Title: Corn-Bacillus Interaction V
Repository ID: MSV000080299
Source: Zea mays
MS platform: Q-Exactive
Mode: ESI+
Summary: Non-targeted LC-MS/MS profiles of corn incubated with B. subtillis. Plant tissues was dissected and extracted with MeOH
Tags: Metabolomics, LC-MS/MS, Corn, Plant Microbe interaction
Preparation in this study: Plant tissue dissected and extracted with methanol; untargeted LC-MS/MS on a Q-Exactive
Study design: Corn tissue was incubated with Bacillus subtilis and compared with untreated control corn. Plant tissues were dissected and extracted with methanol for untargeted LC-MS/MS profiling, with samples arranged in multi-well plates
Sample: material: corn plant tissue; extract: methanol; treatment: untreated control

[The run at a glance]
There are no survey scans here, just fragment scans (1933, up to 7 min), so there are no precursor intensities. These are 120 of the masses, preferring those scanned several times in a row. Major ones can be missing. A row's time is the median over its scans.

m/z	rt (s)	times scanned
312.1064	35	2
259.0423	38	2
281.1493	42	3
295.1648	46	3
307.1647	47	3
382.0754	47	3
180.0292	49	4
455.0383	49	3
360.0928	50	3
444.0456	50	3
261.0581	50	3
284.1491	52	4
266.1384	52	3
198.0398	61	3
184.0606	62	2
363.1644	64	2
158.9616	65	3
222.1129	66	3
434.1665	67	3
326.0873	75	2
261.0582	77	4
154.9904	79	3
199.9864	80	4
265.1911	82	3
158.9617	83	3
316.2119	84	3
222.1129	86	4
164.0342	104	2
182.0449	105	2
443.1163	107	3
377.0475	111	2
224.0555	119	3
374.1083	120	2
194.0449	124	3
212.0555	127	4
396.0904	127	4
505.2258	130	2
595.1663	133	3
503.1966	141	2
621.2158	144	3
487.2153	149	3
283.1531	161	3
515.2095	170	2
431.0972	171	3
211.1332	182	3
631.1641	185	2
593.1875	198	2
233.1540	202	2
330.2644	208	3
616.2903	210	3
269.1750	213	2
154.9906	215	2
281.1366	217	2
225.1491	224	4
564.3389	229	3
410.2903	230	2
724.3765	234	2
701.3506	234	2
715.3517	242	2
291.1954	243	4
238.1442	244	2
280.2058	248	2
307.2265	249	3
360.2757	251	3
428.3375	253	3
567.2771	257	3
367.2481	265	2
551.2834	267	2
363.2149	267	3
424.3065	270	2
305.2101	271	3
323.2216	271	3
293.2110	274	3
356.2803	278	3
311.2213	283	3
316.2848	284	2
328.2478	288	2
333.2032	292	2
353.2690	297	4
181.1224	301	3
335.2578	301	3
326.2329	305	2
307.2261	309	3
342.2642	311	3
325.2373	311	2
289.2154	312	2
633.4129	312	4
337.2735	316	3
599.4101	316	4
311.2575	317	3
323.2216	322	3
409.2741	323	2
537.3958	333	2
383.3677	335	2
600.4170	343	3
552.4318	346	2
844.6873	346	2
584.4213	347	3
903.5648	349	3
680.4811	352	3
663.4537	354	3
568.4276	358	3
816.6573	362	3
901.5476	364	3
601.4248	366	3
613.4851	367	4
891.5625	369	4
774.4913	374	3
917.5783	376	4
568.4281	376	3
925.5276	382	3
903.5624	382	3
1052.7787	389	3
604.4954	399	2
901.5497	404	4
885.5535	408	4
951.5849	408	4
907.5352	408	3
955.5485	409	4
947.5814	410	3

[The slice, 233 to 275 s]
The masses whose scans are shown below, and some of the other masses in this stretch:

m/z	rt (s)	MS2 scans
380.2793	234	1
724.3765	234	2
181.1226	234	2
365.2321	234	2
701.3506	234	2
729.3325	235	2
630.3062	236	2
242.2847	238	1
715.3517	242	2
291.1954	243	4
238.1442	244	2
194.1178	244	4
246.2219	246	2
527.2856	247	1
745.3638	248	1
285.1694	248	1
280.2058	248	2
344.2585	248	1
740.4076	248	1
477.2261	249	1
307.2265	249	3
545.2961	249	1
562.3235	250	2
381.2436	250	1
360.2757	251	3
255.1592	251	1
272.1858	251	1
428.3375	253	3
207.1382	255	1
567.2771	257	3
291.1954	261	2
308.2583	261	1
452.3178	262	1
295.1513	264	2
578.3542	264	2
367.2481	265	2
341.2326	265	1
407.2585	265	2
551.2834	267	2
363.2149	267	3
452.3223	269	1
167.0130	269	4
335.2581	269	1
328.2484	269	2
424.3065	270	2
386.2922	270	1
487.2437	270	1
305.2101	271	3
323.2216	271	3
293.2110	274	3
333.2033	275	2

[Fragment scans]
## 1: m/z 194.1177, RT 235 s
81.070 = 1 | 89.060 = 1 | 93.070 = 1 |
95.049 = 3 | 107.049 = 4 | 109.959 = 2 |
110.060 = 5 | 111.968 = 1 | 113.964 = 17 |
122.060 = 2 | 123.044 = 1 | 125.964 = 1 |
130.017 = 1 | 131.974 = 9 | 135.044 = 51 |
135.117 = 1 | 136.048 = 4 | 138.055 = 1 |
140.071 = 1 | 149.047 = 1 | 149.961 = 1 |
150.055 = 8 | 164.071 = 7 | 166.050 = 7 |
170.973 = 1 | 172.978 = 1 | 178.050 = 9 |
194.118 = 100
Ion C11H16NO2+, likely [M+H]+ of C11H15NO2; structure open.
Peak formulas, by exact mass: m/z 95.049 C6H7O+ (loss of C5H9NO); m/z 107.049 C7H7O+ (loss of C4H9NO); m/z 110.060 C6H8NO+ (loss of C5H8O); m/z 135.044 C8H7O2+ (loss of C3H9N); m/z 150.055 C8H8NO2+ (loss of C3H8); m/z 164.071 C9H10NO2+ (loss of C2H6); m/z 194.118 C11H16NO2+ precursor

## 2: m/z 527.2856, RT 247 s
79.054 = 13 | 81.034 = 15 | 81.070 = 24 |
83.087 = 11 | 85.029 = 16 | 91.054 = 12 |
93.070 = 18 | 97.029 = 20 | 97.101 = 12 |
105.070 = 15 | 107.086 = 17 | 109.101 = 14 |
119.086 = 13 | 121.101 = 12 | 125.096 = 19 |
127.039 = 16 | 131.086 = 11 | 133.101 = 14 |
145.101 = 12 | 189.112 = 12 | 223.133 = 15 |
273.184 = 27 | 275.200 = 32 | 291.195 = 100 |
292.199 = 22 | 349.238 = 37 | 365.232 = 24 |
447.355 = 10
Best ion formula, uncertain: C27H43O10+. Another ion of the same compound would help confirm this.
Peak formulas, by exact mass: m/z 79.054 C6H7+; m/z 81.034 C5H5O+; m/z 81.070 C6H9+; m/z 83.087 C6H11+; m/z 85.029 C4H5O2+; m/z 91.054 C7H7+; m/z 93.070 C7H9+; m/z 97.029 C5H5O2+; m/z 97.101 C7H13+; m/z 105.070 C8H9+; m/z 107.086 C8H11+; m/z 109.101 C8H13+; m/z 119.086 C9H11+; m/z 125.096 C8H13O+; m/z 127.039 C6H7O3+; m/z 131.086 C10H11+; m/z 133.101 C10H13+; m/z 145.101 C11H13+; m/z 189.112 C9H17O4+; m/z 223.133 C13H19O3+; m/z 273.184 C18H25O2+; m/z 275.200 C18H27O2+; m/z 291.195 C18H27O3+; m/z 349.238 C21H33O4+ (loss of C6H10O6); m/z 365.232 C21H33O5+ (loss of C6H10O5)

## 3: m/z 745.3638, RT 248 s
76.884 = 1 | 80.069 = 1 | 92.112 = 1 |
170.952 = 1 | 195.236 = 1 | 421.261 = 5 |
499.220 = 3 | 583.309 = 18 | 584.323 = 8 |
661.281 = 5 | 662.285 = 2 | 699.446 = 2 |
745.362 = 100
Ion C34H58NaO16+, likely [M+Na]+ of C34H58O16; structure open. Another ion of the same compound would help confirm this.
Peak formulas, by exact mass: m/z 499.220 C24H35O11+; m/z 583.309 C28H48NaO11+ (loss of C6H10O5); m/z 745.362 C34H58NaO16+ precursor

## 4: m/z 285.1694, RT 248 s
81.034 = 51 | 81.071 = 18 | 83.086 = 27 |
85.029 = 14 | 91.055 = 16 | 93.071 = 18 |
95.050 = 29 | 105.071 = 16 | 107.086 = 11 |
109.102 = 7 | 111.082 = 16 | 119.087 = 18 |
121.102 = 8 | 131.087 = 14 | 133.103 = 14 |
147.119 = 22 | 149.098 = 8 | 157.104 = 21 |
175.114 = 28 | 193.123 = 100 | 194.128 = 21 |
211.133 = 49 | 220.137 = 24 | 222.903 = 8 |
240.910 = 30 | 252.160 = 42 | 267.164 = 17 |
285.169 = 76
By mass alone: 107.086 C8H11+, 83.086 C6H11+, 81.034 C5H5O+.

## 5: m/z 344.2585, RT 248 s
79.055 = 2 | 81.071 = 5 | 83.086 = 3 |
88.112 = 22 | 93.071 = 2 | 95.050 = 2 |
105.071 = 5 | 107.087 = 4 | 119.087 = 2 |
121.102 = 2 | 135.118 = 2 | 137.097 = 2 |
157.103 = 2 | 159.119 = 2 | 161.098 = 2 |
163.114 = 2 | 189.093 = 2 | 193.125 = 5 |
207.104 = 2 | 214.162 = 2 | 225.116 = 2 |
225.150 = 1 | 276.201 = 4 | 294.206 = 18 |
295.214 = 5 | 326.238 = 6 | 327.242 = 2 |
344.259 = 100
Best ion formula, uncertain: C22H34NO2+. This scan alone may not settle the call.

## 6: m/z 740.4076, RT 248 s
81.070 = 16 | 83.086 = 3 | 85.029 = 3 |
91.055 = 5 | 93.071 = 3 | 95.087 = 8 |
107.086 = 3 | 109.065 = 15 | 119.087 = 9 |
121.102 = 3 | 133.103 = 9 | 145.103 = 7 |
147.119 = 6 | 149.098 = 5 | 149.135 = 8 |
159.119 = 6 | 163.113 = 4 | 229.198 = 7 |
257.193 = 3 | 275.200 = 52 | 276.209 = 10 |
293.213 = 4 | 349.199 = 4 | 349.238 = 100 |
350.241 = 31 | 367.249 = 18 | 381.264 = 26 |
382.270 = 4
Comes out with scan 3, and together they fit one molecule, C34H58O16, as [M+Na]+ there and [M+NH4]+ here. The ion is then C34H62NO16+.
Peak formulas, by exact mass: m/z 81.070 C6H9+; m/z 91.055 C7H7+; m/z 95.087 C7H11+; m/z 109.065 C7H9O+; m/z 275.200 C18H27O2+; m/z 349.238 C21H33O4+; m/z 367.249 C21H35O5+; m/z 381.264 C22H37O5+

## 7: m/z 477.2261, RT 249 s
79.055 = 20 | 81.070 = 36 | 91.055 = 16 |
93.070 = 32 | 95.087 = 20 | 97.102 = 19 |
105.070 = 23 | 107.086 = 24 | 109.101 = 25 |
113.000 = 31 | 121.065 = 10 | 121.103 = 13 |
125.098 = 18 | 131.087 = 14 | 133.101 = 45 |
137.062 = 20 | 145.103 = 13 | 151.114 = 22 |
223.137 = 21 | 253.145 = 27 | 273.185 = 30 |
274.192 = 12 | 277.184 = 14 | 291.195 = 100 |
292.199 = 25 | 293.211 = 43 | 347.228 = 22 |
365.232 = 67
By mass alone: 133.101 C10H13+, 121.065 C8H9O+, 109.101 C8H13+, 107.086 C8H11+, 105.070 C8H9+, 93.070 C7H9+, 81.070 C6H9+.

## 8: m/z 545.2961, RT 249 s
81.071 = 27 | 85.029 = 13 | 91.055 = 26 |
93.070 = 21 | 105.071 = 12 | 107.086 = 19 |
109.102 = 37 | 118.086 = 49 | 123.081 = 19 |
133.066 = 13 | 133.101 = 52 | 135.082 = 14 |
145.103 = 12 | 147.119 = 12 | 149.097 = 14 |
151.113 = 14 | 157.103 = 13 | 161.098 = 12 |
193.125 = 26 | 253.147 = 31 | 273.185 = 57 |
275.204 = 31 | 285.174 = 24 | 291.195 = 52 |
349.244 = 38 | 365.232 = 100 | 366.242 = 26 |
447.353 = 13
Best ion formula, uncertain: C27H45O11+. Another ion of the same compound would help confirm this.
Peak formulas, by exact mass: m/z 81.071 C6H9+; m/z 85.029 C4H5O2+; m/z 91.055 C7H7+; m/z 93.070 C7H9+; m/z 107.086 C8H11+; m/z 123.081 C8H11O+; m/z 133.101 C10H13+; m/z 273.185 C18H25O2+; m/z 291.195 C18H27O3+; m/z 365.232 C21H33O5+ (loss of C6H12O6); m/z 366.242 C21H34O5+•

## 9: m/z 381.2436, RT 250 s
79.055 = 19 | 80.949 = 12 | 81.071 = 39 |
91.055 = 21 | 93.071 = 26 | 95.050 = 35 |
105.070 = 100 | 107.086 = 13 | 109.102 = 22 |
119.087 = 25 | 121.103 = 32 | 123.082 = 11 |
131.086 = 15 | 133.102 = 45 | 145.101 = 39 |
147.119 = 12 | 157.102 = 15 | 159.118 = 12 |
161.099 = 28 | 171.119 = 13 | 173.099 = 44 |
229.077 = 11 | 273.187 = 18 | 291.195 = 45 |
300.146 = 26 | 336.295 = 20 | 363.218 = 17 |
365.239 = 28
By mass alone: 157.102 C12H13+, 145.101 C11H13+, 133.102 C10H13+, 131.086 C10H11+, 107.086 C8H11+, 105.070 C8H9+, 79.055 C6H7+.

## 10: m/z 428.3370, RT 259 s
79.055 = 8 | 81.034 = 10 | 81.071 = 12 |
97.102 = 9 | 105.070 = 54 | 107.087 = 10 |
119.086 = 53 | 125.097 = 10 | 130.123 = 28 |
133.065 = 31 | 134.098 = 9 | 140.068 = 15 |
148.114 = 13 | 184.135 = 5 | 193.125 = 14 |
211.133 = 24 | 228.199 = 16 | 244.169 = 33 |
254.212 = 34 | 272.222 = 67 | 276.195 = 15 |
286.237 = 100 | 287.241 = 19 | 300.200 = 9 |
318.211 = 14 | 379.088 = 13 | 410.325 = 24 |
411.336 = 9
Best ion formula, uncertain: C24H46NO5+. This scan alone may not settle the call.
Peak formulas, by exact mass: m/z 79.055 C6H7+; m/z 81.034 C5H5O+; m/z 81.071 C6H9+; m/z 97.102 C7H13+; m/z 105.070 C8H9+; m/z 119.086 C9H11+; m/z 130.123 C7H16NO+; m/z 133.065 C9H9O+; m/z 211.133 C12H19O3+; m/z 254.212 C15H28NO2+ (loss of C9H18O3); m/z 272.222 C15H30NO3+ (loss of C9H16O2); m/z 286.237 C16H32NO3+ (loss of C8H14O2); m/z 410.325 C24H44NO4+ (loss of H2O)

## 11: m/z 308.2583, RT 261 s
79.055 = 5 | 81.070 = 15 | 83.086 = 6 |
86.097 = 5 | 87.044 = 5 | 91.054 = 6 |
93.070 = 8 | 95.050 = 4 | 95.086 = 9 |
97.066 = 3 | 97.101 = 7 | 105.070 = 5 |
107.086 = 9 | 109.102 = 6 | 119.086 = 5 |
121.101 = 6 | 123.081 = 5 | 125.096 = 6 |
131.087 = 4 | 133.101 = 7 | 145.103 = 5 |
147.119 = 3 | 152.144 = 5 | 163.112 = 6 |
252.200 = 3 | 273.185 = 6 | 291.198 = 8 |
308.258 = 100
The ion is C19H34NO2+.
Peak formulas, by exact mass: m/z 79.055 C6H7+; m/z 81.070 C6H9+; m/z 83.086 C6H11+; m/z 86.097 C5H12N+; m/z 87.044 C4H7O2+; m/z 91.054 C7H7+; m/z 93.070 C7H9+; m/z 95.050 C6H7O+; m/z 95.086 C7H11+; m/z 97.066 C6H9O+; m/z 97.101 C7H13+; m/z 105.070 C8H9+; m/z 107.086 C8H11+; m/z 119.086 C9H11+ (loss of C10H23NO2); m/z 123.081 C8H11O+ (loss of C11H23NO); m/z 125.096 C8H13O+ (loss of C11H21NO); m/z 133.101 C10H13+ (loss of C9H21NO2); m/z 152.144 C10H18N+ (loss of C9H16O2); m/z 163.112 C11H15O+ (loss of C8H19NO); m/z 308.258 C19H34NO2+ precursor

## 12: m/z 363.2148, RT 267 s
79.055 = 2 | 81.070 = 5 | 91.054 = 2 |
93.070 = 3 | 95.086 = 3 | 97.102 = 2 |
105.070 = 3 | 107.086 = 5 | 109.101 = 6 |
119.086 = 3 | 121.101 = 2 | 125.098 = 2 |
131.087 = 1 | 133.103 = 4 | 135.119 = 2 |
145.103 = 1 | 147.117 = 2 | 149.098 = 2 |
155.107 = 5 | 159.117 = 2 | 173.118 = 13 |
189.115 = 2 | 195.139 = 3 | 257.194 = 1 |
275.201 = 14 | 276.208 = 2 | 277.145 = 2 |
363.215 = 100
Ion C19H32NaO5+, likely [M+Na]+ of C19H32O5; structure open. This scan alone may not settle the call.
Peak formulas, by exact mass: m/z 79.055 C6H7+; m/z 81.070 C6H9+; m/z 91.054 C7H7+; m/z 93.070 C7H9+; m/z 95.086 C7H11+; m/z 97.102 C7H13+; m/z 105.070 C8H9+; m/z 107.086 C8H11+; m/z 109.101 C8H13+; m/z 119.086 C9H11+; m/z 147.117 C11H15+; m/z 155.107 C9H15O2+; m/z 159.117 C12H15+; m/z 173.118 C9H17O3+ (loss of C10H15NaO2); m/z 195.139 C12H19O2+ (loss of C7H13NaO3); m/z 275.201 C18H27O2+; m/z 276.208 C18H28O2+•; m/z 363.215 C19H32NaO5+ precursor

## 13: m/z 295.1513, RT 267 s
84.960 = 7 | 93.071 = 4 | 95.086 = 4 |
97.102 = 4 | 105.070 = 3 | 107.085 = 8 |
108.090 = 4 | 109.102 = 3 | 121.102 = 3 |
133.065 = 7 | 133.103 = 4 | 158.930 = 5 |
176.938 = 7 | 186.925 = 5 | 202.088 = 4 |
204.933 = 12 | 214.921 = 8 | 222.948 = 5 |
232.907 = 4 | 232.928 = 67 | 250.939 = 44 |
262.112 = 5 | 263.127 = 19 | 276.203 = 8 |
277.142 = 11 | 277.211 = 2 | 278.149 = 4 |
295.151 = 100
Ion C14H24NaO5+, likely [M+Na]+ of C14H24O5; structure open.

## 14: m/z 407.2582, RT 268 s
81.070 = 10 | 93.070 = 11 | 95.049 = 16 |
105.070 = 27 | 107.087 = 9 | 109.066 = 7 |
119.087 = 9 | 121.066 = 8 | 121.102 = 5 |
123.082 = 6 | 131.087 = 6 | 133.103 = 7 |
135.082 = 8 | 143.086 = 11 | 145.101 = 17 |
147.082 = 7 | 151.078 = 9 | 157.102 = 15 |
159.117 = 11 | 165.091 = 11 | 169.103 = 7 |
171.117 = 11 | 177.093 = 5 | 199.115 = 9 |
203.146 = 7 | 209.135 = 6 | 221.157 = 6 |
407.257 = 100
Best ion formula, uncertain: C27H35O3+.

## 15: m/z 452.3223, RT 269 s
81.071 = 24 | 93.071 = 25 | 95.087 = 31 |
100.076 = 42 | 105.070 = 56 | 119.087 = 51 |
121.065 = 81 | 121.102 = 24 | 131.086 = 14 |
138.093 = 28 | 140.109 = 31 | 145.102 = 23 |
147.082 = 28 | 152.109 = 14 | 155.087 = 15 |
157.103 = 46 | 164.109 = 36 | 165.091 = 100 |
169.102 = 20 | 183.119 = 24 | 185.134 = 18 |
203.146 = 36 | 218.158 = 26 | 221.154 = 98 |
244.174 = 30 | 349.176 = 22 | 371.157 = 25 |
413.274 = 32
By mass alone: 121.065 C8H9O+, 105.070 C8H9+, 100.076 C5H10NO+, 81.071 C6H9+.

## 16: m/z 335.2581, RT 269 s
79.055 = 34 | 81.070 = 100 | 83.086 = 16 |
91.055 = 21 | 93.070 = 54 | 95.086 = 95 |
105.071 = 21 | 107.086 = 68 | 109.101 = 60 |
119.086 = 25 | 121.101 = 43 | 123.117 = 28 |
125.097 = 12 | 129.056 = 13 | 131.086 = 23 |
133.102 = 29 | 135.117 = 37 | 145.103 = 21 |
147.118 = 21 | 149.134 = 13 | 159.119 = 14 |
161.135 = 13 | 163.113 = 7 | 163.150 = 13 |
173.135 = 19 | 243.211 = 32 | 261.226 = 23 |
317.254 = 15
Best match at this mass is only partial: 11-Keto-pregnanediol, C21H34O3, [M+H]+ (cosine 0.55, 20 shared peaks). Tentative formulas, best first: C21H35O3+ 0.75. Assuming C21H35O3+: fragments: 243.211 C18H27+, 135.117 C10H15+, 133.102 C10H13+, 131.086 C10H11+, 123.117 C9H15+, 119.086 C9H11+, 109.101 C8H13+, 107.086 C8H11+, 95.086 C7H11+, 93.070 C7H9+, 91.055 C7H7+, 83.086 C6H11+, 81.070 C6H9+, 79.055 C6H7+.

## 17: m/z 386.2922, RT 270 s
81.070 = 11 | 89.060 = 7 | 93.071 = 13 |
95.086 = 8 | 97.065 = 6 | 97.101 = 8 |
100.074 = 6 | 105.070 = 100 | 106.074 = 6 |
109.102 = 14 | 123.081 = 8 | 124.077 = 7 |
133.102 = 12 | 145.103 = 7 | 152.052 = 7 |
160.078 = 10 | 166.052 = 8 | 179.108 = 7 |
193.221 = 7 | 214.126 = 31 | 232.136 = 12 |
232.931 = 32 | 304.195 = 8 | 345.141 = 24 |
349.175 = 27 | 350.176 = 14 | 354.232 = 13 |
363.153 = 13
Best ion formula, uncertain: C21H40NO5+. This scan alone may not settle the call. Some main peaks are unassigned, so the spectrum may be mixed.

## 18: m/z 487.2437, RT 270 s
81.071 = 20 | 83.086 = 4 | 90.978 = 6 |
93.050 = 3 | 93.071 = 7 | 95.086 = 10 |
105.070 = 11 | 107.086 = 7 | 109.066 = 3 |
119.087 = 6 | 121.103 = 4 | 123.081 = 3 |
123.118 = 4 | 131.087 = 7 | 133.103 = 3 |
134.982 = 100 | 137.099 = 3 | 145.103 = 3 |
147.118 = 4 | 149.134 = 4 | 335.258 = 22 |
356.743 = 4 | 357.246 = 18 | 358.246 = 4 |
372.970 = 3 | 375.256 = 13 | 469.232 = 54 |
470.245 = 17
Best ion formula, uncertain: C22H41NaO8P+.
Peak formulas, by exact mass: m/z 81.071 C6H9+; m/z 83.086 C6H11+; m/z 95.086 C7H11+; m/z 105.070 C8H9+; m/z 107.086 C8H11+; m/z 119.087 C9H11+; m/z 134.982 CH5NaO4P+; m/z 335.258 C21H35O3+; m/z 469.232 C22H39NaO7P+ (loss of H2O)

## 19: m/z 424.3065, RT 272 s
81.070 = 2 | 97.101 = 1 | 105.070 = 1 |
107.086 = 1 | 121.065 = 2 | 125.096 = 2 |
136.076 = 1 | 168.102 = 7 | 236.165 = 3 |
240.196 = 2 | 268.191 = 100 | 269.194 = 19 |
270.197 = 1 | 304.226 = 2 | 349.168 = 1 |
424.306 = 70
Best ion formula, uncertain: C24H42NO5+. Another ion of the same compound would help confirm this.
Peak formulas, by exact mass: m/z 168.102 C9H14NO2+; m/z 268.191 C15H26NO3+ (loss of C9H16O2); m/z 424.306 C24H42NO5+ precursor

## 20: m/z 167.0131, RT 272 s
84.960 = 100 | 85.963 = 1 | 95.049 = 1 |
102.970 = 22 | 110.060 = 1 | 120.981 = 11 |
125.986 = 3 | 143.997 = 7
Reads as inorganic or metal-containing ion.

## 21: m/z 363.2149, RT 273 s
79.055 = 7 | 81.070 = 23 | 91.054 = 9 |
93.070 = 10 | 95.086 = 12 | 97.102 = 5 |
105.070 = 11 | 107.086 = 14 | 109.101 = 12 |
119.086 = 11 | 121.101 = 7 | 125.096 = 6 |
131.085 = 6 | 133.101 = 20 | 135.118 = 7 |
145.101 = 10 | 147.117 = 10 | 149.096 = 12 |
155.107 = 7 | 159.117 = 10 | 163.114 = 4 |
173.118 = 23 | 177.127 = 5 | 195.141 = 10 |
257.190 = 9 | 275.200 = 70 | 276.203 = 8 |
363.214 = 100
Ion C19H32NaO5+, likely [M+Na]+ of C19H32O5; structure open. This scan alone may not settle the call.
Peak formulas, by exact mass: m/z 79.055 C6H7+; m/z 81.070 C6H9+; m/z 91.054 C7H7+; m/z 93.070 C7H9+; m/z 95.086 C7H11+; m/z 97.102 C7H13+; m/z 105.070 C8H9+; m/z 107.086 C8H11+; m/z 109.101 C8H13+; m/z 119.086 C9H11+; m/z 125.096 C8H13O+; m/z 131.085 C10H11+; m/z 133.101 C10H13+; m/z 145.101 C11H13+; m/z 147.117 C11H15+; m/z 149.096 C10H13O+; m/z 155.107 C9H15O2+; m/z 159.117 C12H15+; m/z 173.118 C9H17O3+ (loss of C10H15NaO2); m/z 177.127 C12H17O+ (loss of C7H15NaO4); m/z 257.190 C18H25O+; m/z 275.200 C18H27O2+; m/z 363.214 C19H32NaO5+ precursor

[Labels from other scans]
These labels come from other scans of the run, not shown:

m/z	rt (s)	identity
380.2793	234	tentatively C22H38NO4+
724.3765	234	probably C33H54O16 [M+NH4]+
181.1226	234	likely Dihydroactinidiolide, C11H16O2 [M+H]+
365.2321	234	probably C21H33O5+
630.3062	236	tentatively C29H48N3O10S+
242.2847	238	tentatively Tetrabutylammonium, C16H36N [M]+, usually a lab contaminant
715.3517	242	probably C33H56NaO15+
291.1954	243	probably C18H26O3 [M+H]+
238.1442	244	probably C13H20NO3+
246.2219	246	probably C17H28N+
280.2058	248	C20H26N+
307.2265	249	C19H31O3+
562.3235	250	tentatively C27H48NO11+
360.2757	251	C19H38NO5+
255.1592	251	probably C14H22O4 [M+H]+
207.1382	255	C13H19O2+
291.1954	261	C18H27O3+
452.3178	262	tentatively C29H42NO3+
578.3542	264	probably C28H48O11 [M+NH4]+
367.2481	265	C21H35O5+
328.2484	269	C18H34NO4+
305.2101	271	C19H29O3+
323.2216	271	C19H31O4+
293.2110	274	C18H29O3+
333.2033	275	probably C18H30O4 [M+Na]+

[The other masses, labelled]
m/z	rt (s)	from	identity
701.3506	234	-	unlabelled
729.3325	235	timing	probably [M+Na]+ of the molecule that gives 724.3765 (C33H54O16)
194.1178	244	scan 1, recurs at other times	probably C11H15NO2 [M+H]+ (perhaps background, or a peak's tail)
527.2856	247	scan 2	tentatively C27H43O10+
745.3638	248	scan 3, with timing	probably [M+Na]+ of the molecule that gives 740.4076 (C34H58O16)
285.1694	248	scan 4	unlabelled
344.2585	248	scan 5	tentatively C22H34NO2+
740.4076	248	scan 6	probably C34H58O16 [M+NH4]+
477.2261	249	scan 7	unlabelled
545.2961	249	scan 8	tentatively C27H45O11+
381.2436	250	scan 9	unlabelled
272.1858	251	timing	probably [M+NH4]+ of the molecule that gives 255.1592 (C14H22O4)
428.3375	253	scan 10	tentatively C24H46NO5+
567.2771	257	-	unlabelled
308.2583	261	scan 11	C19H34NO2+
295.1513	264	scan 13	probably C14H24O5 [M+Na]+
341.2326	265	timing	probably [M+H]+ of the molecule that gives 363.2149 (C19H32O5)
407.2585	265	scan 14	tentatively C27H35O3+
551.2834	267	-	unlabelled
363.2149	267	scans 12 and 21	probably C19H32O5 [M+Na]+
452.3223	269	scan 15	unlabelled
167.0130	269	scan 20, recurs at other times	probably an inorganic or metal-containing ion (perhaps background, or a peak's tail)
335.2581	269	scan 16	unlabelled
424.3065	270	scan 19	tentatively C24H42NO5+
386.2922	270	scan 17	tentatively C21H40NO5+ (the spectrum may be mixed)
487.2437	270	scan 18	tentatively C22H41NaO8P+

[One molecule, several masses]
- At 234 s, 2 masses probably come from one molecule, C33H54O16: 724.3765 [M+NH4]+ and 729.3325 [M+Na]+.
- At 248 s, 2 masses probably come from one molecule, C34H58O16: 740.4076 [M+NH4]+ and 745.3638 [M+Na]+.
- At 251 s, 2 masses probably come from one molecule, C14H22O4: 255.1592 [M+H]+ and 272.1858 [M+NH4]+.
- At 267 s, 2 masses probably come from one molecule, C19H32O5: 363.2149 [M+Na]+ and 341.2326 [M+H]+.